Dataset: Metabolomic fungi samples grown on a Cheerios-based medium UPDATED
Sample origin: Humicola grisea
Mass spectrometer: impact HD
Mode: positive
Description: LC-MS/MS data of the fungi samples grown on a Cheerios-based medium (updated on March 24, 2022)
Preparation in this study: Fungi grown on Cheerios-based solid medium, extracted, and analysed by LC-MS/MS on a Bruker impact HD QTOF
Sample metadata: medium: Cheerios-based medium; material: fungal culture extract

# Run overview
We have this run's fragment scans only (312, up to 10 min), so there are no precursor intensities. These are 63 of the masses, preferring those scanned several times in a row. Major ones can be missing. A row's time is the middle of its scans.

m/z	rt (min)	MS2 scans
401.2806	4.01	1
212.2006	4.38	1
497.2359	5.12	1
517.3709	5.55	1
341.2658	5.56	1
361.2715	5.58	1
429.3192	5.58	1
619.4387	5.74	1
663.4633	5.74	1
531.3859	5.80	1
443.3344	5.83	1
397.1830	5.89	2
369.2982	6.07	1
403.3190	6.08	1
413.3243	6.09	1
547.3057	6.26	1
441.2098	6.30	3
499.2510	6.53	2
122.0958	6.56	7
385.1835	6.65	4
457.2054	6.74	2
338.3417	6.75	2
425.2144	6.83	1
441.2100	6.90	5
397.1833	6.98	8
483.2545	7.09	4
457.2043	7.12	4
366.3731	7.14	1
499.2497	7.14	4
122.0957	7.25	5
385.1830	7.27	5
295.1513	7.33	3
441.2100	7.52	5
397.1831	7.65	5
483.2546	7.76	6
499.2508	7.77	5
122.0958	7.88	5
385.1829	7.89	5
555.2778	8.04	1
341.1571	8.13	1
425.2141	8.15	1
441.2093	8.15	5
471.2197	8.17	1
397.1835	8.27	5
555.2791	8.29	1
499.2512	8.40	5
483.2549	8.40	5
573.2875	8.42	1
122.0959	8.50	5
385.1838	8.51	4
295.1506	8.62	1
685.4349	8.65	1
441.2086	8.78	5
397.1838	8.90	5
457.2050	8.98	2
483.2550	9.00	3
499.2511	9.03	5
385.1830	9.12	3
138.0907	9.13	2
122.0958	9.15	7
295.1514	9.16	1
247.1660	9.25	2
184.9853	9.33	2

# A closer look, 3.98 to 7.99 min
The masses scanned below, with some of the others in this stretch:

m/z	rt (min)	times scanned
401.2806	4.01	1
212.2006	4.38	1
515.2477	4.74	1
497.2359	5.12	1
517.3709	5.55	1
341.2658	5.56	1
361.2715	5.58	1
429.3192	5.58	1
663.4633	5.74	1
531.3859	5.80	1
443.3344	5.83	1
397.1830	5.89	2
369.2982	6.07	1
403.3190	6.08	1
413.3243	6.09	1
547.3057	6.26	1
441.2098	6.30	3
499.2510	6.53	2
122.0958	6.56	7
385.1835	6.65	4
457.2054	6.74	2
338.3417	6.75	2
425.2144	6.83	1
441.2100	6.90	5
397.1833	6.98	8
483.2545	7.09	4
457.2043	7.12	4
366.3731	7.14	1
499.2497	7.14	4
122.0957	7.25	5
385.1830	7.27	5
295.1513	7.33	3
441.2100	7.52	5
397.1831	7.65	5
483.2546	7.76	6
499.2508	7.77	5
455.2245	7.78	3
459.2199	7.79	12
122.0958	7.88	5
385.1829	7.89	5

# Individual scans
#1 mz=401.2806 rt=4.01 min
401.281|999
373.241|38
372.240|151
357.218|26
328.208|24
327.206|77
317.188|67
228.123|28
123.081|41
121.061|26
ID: Ranked ion formulas (unconfirmed): C24H37N2O3+ 0.14. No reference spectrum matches.

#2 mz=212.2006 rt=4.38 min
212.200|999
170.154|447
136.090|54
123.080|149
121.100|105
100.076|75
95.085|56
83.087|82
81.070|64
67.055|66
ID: [M+H]+ of C13H25NO; best candidate, uncertain: N-Ethyl-4-menthane-3-carboxamide, CCNC(=O)C1CC(C)CCC1C(C)C. Estimated probability 0.66.
Assigned peaks:
- 67.055 C5H7+
- 81.070 C6H9+
- 95.085 C7H11+
- 100.076 C5H10NO+
- 170.154 C10H20NO+
- 212.200 C13H26NO+ (precursor)
Ranked candidates for C13H25NO [M+H]+:
- N-Ethyl-4-menthane-3-carboxamide, CCNC(=O)C1CC(C)CCC1C(C)C: 66%
- something else: 34%

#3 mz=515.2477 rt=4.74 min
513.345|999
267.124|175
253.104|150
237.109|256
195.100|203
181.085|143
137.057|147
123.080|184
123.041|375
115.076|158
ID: Ion formula probably C21H35N6O9+. This spectrum alone may not be enough to confirm it. Estimated probability 0.63.
Assigned peaks:
- 115.076 C6H11O2+

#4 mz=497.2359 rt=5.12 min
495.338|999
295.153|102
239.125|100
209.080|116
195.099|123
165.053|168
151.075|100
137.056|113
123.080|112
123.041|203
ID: No confident formula. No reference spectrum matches.

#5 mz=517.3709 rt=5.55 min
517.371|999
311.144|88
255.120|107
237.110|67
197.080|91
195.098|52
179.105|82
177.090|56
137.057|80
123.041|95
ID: Ranked ion formulas (unconfirmed): C26H54NaO8+ 0.15. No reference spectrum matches.

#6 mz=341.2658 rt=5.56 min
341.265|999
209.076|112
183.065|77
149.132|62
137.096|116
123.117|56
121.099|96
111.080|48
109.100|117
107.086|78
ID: Low-mass fragments fit 149.132 C11H17+, 137.096 C9H13O+, 123.117 C9H15+, 107.086 C8H11+. No confident formula. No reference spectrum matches.

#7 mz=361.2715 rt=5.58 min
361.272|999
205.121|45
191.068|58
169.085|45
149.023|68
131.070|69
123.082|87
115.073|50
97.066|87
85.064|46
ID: The ion is C21H38NaO3+. Another ion of the same compound would help confirm this.

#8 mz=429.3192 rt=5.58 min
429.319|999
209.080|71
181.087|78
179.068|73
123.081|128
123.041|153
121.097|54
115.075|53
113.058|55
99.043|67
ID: Low-mass fragments fit 121.097 C4H13N2O2+. No confident formula. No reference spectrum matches.

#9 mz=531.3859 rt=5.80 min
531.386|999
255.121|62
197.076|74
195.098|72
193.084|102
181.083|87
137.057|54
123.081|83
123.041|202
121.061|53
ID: No confident formula. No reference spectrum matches.

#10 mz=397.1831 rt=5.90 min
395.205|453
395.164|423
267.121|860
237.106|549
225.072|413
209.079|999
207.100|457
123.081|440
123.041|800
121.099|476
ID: No confident formula. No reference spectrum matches.

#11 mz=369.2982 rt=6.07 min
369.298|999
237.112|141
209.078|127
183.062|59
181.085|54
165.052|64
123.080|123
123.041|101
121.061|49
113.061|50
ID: Low-mass fragments fit 113.061 C6H9O2+. No confident formula. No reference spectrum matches.

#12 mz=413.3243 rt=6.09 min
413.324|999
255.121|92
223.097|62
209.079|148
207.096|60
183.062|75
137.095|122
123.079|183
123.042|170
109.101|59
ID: Low-mass fragments fit 109.101 C8H13+. No confident formula. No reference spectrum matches.

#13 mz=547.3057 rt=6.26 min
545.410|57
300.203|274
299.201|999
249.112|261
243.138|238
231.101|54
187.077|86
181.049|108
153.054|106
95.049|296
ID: Ranked ion formulas (unconfirmed): C26H47N2O8S+ 0.09. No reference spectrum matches.

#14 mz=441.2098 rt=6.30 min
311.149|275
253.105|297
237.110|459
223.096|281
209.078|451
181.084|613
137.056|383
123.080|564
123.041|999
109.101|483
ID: Likely formula C20H34O9 ([M+Na]+, ion C20H34NaO9+). This scan alone may not settle the call. Estimated probability 0.79.
Assigned peaks:
- 109.101 C8H13+
- 311.149 C16H23O6+

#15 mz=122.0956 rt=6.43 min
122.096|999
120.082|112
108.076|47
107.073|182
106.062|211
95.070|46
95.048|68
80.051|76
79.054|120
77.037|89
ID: The ion is C8H12N+. This scan alone may not settle the call.

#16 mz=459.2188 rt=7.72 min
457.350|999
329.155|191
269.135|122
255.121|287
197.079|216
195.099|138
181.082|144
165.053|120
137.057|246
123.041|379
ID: Reads as magnesium adduct ion (MgC16H38N3O8Cl+). Estimated probability 0.85.

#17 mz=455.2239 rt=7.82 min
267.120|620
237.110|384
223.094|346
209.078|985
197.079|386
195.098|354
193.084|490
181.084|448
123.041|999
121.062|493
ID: Likely formula C21H36O9 ([M+Na]+, ion C21H36NaO9+). This scan alone may not settle the call. Estimated probability 0.72.

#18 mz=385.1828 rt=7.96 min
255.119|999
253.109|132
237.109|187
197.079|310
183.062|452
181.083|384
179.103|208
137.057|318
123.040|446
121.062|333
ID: Ion formula probably C17H30NaO8+. Estimated probability 0.60.

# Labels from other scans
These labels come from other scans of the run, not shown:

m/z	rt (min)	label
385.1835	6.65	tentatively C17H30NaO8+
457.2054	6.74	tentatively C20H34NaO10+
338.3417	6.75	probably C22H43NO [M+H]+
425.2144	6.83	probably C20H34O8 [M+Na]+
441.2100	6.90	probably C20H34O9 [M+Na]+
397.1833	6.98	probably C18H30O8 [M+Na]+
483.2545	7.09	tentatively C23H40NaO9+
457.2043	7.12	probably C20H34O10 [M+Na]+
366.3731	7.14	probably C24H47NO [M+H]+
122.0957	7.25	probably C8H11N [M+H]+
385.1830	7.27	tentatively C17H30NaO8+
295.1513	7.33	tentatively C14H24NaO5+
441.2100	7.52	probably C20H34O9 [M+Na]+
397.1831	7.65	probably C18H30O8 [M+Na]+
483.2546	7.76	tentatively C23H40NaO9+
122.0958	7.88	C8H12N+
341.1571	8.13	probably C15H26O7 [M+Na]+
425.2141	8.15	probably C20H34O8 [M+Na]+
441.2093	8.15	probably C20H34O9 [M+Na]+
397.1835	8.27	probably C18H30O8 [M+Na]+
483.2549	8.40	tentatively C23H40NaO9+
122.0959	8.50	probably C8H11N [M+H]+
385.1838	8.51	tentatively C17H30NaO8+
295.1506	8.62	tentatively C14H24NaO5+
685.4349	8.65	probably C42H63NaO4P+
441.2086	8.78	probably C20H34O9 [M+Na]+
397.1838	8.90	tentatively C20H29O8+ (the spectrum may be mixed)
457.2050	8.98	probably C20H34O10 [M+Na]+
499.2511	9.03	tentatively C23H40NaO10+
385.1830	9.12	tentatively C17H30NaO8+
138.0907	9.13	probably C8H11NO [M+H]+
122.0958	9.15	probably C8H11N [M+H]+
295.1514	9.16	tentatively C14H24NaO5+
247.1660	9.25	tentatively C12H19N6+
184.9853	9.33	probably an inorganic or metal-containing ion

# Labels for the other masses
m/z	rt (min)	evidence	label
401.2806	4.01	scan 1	no label
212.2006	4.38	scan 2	tentatively N-Ethyl-4-menthane-3-carboxamide, C13H25NO [M+H]+
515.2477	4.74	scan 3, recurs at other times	tentatively C21H35N6O9+ (perhaps background, or a peak's tail)
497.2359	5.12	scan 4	no label
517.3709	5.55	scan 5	no label
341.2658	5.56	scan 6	no label
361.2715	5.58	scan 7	probably C21H38NaO3+
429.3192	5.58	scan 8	no label
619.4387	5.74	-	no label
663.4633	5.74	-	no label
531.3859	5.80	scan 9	no label
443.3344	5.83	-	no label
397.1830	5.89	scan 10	no label
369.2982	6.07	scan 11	no label
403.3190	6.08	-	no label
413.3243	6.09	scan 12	no label
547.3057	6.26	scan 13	no label
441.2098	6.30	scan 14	probably C20H34O9 [M+Na]+
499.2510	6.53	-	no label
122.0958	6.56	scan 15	probably C8H12N+
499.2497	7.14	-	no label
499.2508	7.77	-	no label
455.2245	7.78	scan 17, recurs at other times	probably C21H36O9 [M+Na]+ (perhaps background, or a peak's tail)
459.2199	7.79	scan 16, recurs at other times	probably a magnesium adduct ion (perhaps background, or a peak's tail)
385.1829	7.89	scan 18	tentatively C17H30NaO8+
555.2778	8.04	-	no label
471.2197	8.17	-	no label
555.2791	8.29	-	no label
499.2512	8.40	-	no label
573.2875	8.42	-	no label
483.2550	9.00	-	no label